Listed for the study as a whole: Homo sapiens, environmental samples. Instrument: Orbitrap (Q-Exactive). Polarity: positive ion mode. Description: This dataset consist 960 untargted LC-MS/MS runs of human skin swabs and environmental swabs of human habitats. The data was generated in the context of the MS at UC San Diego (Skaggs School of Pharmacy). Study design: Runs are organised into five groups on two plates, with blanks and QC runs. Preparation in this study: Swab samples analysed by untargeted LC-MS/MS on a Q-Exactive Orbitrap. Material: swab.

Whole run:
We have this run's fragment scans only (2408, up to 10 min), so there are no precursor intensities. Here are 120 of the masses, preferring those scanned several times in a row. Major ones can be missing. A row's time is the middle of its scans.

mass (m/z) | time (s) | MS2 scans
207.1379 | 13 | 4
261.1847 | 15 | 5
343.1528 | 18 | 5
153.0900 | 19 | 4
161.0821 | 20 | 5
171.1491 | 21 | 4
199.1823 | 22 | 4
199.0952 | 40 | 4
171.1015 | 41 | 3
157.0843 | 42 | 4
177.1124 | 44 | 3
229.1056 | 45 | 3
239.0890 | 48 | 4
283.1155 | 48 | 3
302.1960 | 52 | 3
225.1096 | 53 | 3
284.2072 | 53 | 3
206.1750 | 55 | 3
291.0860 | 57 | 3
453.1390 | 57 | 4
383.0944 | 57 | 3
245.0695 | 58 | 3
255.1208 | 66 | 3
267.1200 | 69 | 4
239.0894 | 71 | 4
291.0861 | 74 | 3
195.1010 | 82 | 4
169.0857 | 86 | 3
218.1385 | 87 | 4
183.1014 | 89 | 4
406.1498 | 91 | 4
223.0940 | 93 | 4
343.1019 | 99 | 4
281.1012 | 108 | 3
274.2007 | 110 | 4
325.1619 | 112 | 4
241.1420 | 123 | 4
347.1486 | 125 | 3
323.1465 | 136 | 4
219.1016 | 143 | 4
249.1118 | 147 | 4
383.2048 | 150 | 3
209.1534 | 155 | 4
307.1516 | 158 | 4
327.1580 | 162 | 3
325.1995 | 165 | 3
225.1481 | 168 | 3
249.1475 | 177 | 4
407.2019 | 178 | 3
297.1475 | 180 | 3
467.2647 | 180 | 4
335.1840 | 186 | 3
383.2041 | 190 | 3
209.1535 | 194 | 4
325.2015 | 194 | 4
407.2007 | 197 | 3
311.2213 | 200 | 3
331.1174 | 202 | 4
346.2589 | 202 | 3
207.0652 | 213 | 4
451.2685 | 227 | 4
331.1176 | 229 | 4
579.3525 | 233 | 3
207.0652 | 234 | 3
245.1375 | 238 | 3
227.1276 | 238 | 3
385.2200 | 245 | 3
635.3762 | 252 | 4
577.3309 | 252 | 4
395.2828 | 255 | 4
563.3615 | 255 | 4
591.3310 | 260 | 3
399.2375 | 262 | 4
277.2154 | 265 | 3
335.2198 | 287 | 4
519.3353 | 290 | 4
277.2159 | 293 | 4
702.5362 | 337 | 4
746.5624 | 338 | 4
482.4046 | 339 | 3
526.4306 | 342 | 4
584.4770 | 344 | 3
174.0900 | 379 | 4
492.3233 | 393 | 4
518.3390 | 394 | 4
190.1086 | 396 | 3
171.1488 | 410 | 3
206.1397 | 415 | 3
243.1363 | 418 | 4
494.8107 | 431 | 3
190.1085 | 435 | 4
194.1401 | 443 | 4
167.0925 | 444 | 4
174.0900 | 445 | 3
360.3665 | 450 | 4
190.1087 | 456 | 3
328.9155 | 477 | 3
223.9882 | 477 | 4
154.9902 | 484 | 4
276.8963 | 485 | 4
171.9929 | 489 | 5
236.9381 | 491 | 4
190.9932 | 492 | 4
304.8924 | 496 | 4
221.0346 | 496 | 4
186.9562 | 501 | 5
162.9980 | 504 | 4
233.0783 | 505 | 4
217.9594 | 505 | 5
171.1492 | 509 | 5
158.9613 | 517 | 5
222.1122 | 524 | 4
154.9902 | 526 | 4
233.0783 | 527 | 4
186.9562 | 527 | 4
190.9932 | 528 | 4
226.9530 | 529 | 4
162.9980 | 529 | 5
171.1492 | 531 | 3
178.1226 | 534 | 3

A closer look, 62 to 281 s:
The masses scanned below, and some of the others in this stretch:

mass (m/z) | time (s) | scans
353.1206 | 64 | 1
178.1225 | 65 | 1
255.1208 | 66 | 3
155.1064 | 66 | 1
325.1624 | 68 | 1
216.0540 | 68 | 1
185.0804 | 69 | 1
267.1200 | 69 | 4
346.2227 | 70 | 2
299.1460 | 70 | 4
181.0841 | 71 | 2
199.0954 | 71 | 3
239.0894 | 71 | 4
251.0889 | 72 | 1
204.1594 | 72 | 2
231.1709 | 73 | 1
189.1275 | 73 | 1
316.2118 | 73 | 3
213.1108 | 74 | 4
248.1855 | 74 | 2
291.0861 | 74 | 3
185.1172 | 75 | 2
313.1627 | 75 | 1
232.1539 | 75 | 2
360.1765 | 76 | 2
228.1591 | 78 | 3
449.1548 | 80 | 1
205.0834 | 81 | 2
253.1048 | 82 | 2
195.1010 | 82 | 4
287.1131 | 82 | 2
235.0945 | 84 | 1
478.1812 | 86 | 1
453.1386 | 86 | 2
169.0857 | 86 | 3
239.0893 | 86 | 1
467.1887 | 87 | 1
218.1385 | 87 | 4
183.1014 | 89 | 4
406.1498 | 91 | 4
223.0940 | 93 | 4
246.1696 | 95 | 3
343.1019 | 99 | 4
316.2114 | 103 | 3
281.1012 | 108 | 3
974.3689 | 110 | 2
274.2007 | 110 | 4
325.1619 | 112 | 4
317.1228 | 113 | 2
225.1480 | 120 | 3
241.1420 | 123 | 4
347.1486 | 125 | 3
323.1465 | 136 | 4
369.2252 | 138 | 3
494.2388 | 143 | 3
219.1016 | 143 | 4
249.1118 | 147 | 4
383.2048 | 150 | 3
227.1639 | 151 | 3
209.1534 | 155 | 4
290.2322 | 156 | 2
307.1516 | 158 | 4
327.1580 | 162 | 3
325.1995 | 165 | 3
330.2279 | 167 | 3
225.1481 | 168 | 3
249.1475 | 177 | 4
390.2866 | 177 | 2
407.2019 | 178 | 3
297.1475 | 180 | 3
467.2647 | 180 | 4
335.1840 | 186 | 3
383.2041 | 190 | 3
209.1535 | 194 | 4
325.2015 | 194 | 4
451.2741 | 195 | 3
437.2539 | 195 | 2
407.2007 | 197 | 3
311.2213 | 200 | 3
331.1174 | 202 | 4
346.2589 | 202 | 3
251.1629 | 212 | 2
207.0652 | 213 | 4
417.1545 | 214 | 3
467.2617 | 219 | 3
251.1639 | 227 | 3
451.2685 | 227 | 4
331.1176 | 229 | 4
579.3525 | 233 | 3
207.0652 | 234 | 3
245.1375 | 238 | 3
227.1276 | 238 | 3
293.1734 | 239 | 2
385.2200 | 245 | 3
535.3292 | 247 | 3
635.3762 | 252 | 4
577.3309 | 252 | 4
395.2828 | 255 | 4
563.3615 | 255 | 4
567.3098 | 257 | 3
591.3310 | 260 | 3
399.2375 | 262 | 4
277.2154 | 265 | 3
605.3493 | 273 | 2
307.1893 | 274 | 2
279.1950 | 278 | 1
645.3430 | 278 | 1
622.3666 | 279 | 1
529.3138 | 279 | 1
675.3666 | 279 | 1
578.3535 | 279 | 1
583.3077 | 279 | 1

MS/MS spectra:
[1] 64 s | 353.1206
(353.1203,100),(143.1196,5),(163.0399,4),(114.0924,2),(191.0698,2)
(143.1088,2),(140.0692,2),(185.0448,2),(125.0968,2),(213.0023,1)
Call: Tentative composition C15H22NaO8+. This scan alone may not settle the call.

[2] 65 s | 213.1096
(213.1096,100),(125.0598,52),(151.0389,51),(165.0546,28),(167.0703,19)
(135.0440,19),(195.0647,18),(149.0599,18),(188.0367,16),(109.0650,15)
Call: Tentative composition C9H18NaO4+. This spectrum alone may not be enough to confirm it.

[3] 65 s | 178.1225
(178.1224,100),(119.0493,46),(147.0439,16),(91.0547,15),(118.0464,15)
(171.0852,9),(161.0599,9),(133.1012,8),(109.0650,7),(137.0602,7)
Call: Ion C11H16NO+, likely [M+H]+ of C11H15NO; structure open. (p = 0.81).
Annotated peaks: 91.0547: C7H7+ | 109.0650: C7H9O+ | 119.0493: C8H7O+ | 178.1224: C11H16NO+ precursor

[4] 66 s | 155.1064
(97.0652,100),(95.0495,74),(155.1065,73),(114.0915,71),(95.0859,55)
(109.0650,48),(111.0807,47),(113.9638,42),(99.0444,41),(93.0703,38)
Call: Ion C9H15O2+, likely [M+H]+ of C9H14O2; structure open. (p = 0.83).
Annotated peaks: 93.0703: C7H9+ | 95.0495: C6H7O+ | 95.0859: C7H11+ | 97.0652: C6H9O+ | 99.0444: C5H7O2+ | 109.0650: C7H9O+ | 111.0807: C7H11O+ | 155.1065: C9H15O2+ precursor

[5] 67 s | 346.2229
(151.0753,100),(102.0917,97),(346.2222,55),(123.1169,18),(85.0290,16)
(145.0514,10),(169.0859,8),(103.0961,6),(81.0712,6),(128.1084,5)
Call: Ion C17H32NO6+, likely [M+H]+ of C17H31NO6; structure open. This scan alone may not settle the call. (p = 0.86).
Annotated peaks: 85.0290: C4H5O2+ | 102.0917: C5H12NO+ | 123.1169: C9H15+ | 145.0514: C9H7NO+• | 151.0753: C9H11O2+ | 169.0859: C9H13O3+ | 346.2222: C17H32NO6+ precursor
Possible structures for C17H31NO6 [M+H]+ (probability): CC1(C)CC(OC(=O)CCC(=O)OCCO)CC(C)(C)N1CCO (in silico), p=13% | CC1(C)CC(OCCOC(=O)CCC(=O)O)CC(C)(C)N1CCO (in silico), p=4% | other, p=83%

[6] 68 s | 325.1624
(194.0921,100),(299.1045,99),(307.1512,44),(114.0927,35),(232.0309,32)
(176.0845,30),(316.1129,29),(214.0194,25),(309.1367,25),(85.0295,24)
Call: Mass differences fit H2O to 307.1512.

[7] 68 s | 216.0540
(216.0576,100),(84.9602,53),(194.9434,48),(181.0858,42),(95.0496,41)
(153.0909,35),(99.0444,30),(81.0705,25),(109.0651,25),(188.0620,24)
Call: Low-mass fragments fit 109.0651 C7H9O+, 99.0444 C5H7O2+, 95.0496 C6H7O+.

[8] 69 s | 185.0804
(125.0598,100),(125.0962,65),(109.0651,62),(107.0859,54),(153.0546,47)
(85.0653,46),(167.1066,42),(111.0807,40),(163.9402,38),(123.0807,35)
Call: The ion is C9H13O4+. This scan alone may not settle the call. (p = 0.94).
Annotated peaks: 85.0653: C5H9O+ | 107.0859: C8H11+ | 109.0651: C7H9O+ | 111.0807: C7H11O+ | 125.0598: C7H9O2+ | 153.0546: C8H9O3+

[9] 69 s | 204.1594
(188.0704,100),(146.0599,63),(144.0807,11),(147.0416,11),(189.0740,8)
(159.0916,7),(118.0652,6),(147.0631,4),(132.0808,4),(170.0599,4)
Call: Tentative composition C10H22NO3+. This scan alone may not settle the call. Much of the strong signal is not assigned to this ion.

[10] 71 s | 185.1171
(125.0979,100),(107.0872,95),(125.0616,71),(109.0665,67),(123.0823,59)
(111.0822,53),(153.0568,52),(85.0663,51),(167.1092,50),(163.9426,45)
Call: The ion is C10H17O3+. This scan alone may not settle the call. Much of the strong signal is not assigned to this ion.

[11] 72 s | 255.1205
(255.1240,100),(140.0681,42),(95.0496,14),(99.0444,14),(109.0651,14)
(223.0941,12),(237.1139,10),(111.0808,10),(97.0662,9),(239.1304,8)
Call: Mass differences fit CH4O to 223.0941. Low-mass fragments fit 111.0808 C7H11O+, 99.0444 C5H7O2+.

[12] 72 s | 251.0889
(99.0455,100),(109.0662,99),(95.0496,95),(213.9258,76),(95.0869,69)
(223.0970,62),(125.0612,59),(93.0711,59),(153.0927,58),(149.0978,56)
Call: The ion is C11H16NaO5+. Another ion of the same compound would help confirm this.

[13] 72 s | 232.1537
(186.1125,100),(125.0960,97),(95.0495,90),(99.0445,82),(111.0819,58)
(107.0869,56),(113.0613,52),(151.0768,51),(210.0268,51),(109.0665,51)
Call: The ion is C11H22NO4+.

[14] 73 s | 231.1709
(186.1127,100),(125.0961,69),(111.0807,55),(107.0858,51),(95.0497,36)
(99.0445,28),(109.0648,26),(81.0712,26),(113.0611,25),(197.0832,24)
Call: The ion is C11H23N2O3+. This scan alone may not settle the call.

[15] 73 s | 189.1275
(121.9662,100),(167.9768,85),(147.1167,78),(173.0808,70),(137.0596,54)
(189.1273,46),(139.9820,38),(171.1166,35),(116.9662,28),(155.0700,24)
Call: The ion is C13H17O+. This scan alone may not settle the call. Much of the strong signal is not assigned to this ion.

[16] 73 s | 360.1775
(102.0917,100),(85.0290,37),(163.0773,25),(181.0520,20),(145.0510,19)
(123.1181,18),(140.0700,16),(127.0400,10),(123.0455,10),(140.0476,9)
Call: Low-mass fragments fit 145.0510 C7H5N4+, 102.0917 C5H12NO+.

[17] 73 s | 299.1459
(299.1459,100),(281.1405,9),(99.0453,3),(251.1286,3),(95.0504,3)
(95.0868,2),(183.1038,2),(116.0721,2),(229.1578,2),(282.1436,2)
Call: The ion is C13H24NaO6+. This scan alone may not settle the call.

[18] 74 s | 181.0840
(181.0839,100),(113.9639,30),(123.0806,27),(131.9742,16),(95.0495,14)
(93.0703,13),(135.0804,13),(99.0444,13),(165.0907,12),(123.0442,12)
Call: Tentative composition C8H14NaO3+. This spectrum alone may not be enough to confirm it. (p = 0.62).
Annotated peaks: 93.0703: C7H9+ | 95.0495: C6H7O+ | 99.0444: C5H7O2+ | 181.0839: C8H14NaO3+ precursor

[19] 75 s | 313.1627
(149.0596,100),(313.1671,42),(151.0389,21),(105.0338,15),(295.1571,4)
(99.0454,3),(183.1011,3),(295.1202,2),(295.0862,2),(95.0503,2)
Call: Ion C17H21N4O2+, likely [M+H]+ of C17H20N4O2; structure open. (p = 0.72).
Annotated peaks: 105.0338: C7H5O+ | 149.0596: C9H9O2+ | 313.1671: C17H21N4O2+ precursor

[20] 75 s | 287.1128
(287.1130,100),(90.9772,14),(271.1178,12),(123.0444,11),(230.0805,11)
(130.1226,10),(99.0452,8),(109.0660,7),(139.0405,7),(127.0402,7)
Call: Tentative composition C13H19O7+. This scan alone may not settle the call.

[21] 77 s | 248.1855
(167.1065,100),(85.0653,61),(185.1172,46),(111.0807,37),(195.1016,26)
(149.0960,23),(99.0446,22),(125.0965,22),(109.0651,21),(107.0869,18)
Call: Ion C12H26NO4+, likely [M+NH4]+ of C12H22O4; structure open. (p = 0.83).
Annotated peaks: 85.0653: C5H9O+ | 99.0446: C5H7O2+ | 109.0651: C7H9O+ | 111.0807: C7H11O+ | 167.1065: C10H15O2+ | 185.1172: C10H17O3+

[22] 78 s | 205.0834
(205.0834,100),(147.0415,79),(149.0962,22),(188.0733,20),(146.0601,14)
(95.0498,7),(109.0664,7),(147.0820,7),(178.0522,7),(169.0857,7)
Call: Ion C10H14NaO3+, likely [M+Na]+ of C10H14O3; structure open. This scan alone may not settle the call. (p = 0.79).
Annotated peaks: 95.0498: C6H7O+ | 147.0415: C7H8NaO2+ | 169.0857: C9H13O3+ | 205.0834: C10H14NaO3+ precursor

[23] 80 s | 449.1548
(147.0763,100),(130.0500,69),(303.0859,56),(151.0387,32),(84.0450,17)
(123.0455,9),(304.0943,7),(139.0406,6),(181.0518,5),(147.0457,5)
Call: Ion C21H25N2O9+, likely [M+H]+ of C21H24N2O9; structure open. (p = 0.88).
Annotated peaks: 84.0450: C4H6NO+ | 130.0500: C5H8NO3+ | 147.0763: C5H11N2O3+ | 151.0387: C8H7O3+ | 303.0859: C16H15O6+
Possible structures for C21H24N2O9 [M+H]+ (probability): NC(=O)CCC(NCc1c(O)cc(O)c2c1OC(c1ccc(O)c(O)c1)C(O)C2)C(=O)O (in silico), p=15% | other, p=85%

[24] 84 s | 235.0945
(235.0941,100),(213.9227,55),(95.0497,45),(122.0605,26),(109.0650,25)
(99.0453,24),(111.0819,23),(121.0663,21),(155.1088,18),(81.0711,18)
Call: The ion is C11H16NaO4+. Another ion of the same compound would help confirm this.

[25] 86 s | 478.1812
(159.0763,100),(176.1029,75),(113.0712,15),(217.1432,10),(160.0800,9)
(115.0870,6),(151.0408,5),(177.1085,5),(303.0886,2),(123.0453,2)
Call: Low-mass fragments fit 159.0763 C6H11N2O3+, 115.0870 C5H11N2O+, 113.0712 C5H9N2O+.

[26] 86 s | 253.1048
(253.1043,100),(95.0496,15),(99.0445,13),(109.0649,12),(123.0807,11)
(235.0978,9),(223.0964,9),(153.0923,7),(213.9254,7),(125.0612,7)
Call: Tentative composition C11H18NaO5+.

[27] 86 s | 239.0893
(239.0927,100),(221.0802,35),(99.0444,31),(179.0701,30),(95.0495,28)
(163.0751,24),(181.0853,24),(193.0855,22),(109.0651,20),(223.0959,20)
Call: Tentative composition C12H15O5+. (p = 0.85).
Annotated peaks: 95.0495: C6H7O+ | 99.0444: C5H7O2+ | 109.0651: C7H9O+ | 163.0751: C10H11O2+ | 179.0701: C10H11O3+ | 181.0853: C10H13O3+ | 193.0855: C11H13O3+ | 221.0802: C12H13O4+ | 239.0927: C12H15O5+ precursor

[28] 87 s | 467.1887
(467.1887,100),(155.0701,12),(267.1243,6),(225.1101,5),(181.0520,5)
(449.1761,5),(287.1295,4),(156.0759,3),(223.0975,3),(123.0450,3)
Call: Tentative composition C21H32NaO10+. This scan alone may not settle the call.

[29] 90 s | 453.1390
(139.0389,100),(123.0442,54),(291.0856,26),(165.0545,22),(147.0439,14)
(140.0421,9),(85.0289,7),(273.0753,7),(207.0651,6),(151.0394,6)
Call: [M+H]+ of C21H24O11; a weak lead is Catechin 7-O-glucopyranoside, OCC1OC(Oc2cc(O)c3c(c2)OC(c2ccc(O)c(O)c2)C(O)C3)C(O)C(O)C1O or something close to it. (p = 0.50).
Annotated peaks: 85.0289: C4H5O2+ | 123.0442: C7H7O2+ | 139.0389: C7H7O3+ | 147.0439: C9H7O2+ | 151.0394: C8H7O3+ | 165.0545: C9H9O3+ | 207.0651: C11H11O4+ | 273.0753: C15H13O5+ | 291.0856: C15H15O6+

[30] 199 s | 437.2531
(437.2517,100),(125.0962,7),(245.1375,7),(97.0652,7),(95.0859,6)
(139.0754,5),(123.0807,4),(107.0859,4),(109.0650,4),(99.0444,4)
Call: Best formula C24H36O7 as [M+H]+; not identified further.
Annotated peaks: 95.0859: C7H11+ | 97.0652: C6H9O+ | 99.0444: C5H7O2+ | 107.0859: C8H11+ | 109.0650: C7H9O+ | 139.0754: C8H11O2+ | 245.1375: C12H21O5+ | 437.2517: C24H37O7+ precursor

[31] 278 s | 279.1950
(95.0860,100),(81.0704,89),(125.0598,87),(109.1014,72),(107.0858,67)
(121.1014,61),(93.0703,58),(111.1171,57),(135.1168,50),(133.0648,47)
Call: Low-mass fragments fit 135.1168 C10H15+, 125.0598 C7H9O2+, 111.1171 C8H15+, 109.1014 C8H13+, 107.0858 C8H11+, 95.0860 C7H11+, 93.0703 C7H9+.

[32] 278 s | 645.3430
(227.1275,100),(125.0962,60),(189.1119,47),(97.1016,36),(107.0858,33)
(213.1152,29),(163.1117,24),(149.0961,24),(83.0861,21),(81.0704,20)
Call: Low-mass fragments fit 163.1117 C11H15O+, 107.0858 C8H11+, 97.1016 C7H13+, 81.0704 C6H9+.

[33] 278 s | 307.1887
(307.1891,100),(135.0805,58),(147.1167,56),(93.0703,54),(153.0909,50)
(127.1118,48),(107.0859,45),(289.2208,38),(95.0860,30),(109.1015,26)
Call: Tentative composition C16H28NaO4+. Another ion of the same compound would help confirm this. (p = 0.77).
Annotated peaks: 93.0703: C7H9+ | 95.0860: C7H11+ | 107.0859: C8H11+ | 109.1015: C8H13+ | 127.1118: C8H15O+ | 147.1167: C11H15+ | 307.1891: C16H28NaO4+ precursor

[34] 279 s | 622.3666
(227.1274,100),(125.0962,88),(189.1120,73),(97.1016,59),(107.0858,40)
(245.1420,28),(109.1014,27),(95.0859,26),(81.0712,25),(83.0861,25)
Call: Low-mass fragments fit 109.1014 C8H13+, 107.0858 C8H11+, 97.1016 C7H13+, 95.0859 C7H11+.

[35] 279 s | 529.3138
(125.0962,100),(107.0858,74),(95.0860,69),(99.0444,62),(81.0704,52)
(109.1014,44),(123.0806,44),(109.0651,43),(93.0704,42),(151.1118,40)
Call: Low-mass fragments fit 151.1118 C10H15O+, 109.1014 C8H13+, 109.0651 C7H9O+, 107.0858 C8H11+, 99.0444 C5H7O2+, 95.0860 C7H11+, 93.0704 C7H9+, 81.0704 C6H9+. Candidate ion formulas, none certain: C31H45O7+, score 0.11. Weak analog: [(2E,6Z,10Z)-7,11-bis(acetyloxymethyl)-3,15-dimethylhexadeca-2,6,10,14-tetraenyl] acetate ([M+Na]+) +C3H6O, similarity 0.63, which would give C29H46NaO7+.

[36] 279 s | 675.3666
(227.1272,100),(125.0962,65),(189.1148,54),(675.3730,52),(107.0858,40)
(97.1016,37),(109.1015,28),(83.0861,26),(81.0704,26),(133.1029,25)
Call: Low-mass fragments fit 109.1015 C8H13+, 107.0858 C8H11+, 97.1016 C7H13+, 83.0861 C6H11+, 81.0704 C6H9+.

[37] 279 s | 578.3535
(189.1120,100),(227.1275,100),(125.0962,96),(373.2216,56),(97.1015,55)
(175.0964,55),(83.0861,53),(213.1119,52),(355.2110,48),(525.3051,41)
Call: Tentative composition C28H52NO11+.
Annotated peaks: 83.0861: C6H11+ | 97.1015: C7H13+ | 175.0964: C8H15O4+ | 189.1120: C9H17O4+ | 213.1119: C11H17O4+ | 227.1275: C12H19O4+ | 355.2110: C19H31O6+ | 373.2216: C19H33O7+ | 525.3051: C28H45O9+

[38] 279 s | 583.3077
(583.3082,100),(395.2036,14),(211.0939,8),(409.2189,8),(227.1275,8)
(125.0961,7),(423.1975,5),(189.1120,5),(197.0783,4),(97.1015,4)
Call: Tentative composition C28H48NaO11+. (p = 0.57).
Annotated peaks: 97.1015: C7H13+ | 189.1120: C9H17O4+ | 197.0783: C8H14NaO4+ | 211.0939: C9H16NaO4+ | 227.1275: C12H19O4+ | 395.2036: C19H32NaO7+ | 409.2189: C20H34NaO7+ | 423.1975: C20H32NaO8+ | 583.3082: C28H48NaO11+ precursor

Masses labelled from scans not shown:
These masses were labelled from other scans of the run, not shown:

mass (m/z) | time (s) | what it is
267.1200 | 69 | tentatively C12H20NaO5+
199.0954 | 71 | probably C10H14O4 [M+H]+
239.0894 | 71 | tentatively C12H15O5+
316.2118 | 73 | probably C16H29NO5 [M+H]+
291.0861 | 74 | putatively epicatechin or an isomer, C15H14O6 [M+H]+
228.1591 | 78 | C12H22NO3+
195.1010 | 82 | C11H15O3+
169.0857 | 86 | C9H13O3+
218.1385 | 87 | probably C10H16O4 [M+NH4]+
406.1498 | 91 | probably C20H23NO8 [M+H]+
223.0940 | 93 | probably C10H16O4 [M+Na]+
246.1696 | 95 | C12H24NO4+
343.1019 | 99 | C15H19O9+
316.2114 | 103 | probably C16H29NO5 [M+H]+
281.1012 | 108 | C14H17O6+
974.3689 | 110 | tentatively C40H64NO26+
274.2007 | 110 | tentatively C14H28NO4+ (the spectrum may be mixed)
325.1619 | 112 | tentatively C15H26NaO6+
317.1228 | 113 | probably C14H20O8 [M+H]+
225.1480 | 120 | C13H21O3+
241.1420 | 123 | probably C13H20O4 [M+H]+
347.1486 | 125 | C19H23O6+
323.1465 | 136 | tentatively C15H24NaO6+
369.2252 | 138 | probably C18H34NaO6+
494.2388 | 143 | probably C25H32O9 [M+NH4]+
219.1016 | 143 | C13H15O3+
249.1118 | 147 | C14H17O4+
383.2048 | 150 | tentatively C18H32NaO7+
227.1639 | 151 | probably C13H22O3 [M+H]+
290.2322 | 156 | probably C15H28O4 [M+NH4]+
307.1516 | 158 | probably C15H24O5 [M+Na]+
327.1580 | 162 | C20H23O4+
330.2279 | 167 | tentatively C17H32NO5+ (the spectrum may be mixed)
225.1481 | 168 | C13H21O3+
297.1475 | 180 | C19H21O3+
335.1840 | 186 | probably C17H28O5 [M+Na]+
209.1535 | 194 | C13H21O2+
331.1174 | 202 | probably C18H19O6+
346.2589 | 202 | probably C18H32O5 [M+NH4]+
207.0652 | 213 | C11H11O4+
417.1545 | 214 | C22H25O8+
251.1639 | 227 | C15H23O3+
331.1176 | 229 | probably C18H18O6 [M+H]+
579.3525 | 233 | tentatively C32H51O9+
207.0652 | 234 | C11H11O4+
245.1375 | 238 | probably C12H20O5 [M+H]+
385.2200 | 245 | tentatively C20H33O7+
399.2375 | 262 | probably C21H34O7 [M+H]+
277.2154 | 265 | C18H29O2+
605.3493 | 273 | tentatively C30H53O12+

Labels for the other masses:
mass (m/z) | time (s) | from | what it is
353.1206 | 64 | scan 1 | tentatively C15H22NaO8+
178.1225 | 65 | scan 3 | probably C11H15NO [M+H]+
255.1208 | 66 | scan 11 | no label
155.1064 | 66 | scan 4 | probably C9H14O2 [M+H]+
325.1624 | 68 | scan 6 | no label
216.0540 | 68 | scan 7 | no label
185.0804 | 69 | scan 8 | probably C9H13O4+
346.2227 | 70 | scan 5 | probably C17H31NO6 [M+H]+
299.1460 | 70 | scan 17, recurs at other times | probably C13H24NaO6+ (perhaps background, or a peak's tail)
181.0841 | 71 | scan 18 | tentatively C8H14NaO3+
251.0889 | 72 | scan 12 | probably C11H16NaO5+
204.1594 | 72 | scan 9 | tentatively C10H22NO3+ (the spectrum may be mixed)
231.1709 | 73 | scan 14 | probably C11H23N2O3+
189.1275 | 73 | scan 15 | probably C13H17O+ (the spectrum may be mixed)
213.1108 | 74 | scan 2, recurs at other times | tentatively C9H18NaO4+ (perhaps background, or a peak's tail)
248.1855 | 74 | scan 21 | probably C12H22O4 [M+NH4]+
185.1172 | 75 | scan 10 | probably C10H17O3+ (the spectrum may be mixed)
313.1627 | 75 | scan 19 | probably C17H20N4O2 [M+H]+
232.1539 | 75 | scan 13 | probably C11H22NO4+
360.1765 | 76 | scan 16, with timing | probably [M+2Na-H]+ of the molecule that gives 316.2118 (C16H29NO5)
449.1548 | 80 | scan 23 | probably C21H24N2O9 [M+H]+
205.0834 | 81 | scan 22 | probably C10H14O3 [M+Na]+
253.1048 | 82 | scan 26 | tentatively C11H18NaO5+
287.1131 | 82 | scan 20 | tentatively C13H19O7+
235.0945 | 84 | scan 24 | probably C11H16NaO4+
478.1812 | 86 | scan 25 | no label
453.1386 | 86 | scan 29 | tentatively Catechin 7-O-glucopyranoside or an isomer, C21H24O11 [M+H]+
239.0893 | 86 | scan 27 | tentatively C12H15O5+
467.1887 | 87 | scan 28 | tentatively C21H32NaO10+
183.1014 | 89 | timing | probably [M+H-H2O]+ of the molecule that gives 218.1385 (C10H16O4)
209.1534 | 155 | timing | probably [M+H-H2O]+ of the molecule that gives 227.1639 (C13H22O3)
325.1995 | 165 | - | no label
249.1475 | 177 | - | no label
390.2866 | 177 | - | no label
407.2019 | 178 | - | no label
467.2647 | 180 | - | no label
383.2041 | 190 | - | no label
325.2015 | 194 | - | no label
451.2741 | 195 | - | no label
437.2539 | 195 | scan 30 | probably C24H36O7 [M+H]+
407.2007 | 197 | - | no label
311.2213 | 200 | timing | probably [M+H-H2O]+ of the molecule that gives 346.2589 (C18H32O5)
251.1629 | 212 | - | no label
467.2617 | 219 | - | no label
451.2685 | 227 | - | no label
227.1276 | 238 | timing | probably [M+H-H2O]+ of the molecule that gives 245.1375 (C12H20O5)
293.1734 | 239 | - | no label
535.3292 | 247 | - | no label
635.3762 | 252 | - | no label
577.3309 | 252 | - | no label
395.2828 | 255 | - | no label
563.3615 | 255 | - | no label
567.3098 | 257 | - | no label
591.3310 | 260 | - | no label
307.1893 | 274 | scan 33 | tentatively C16H28NaO4+
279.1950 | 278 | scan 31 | no label
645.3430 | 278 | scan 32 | no label
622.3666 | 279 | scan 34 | no label
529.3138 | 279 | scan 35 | no label
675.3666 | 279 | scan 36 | no label
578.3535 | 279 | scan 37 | tentatively C28H52NO11+
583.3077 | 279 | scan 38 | tentatively C28H48NaO11+

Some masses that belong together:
- At 73 s, 2 masses probably come from one molecule, C16H29NO5: 316.2118 [M+H]+ and 360.1765 [M+2Na-H]+.
- At 87 s, 2 masses probably come from one molecule, C10H16O4: 218.1385 [M+NH4]+ and 183.1014 [M+H-H2O]+.
- At 151 s, 2 masses probably come from one molecule, C13H22O3: 227.1639 [M+H]+ and 209.1534 [M+H-H2O]+.
- At 202 s, 2 masses probably come from one molecule, C18H32O5: 346.2589 [M+NH4]+ and 311.2213 [M+H-H2O]+.
- At 238 s, 2 masses probably come from one molecule, C12H20O5: 245.1375 [M+H]+ and 227.1276 [M+H-H2O]+.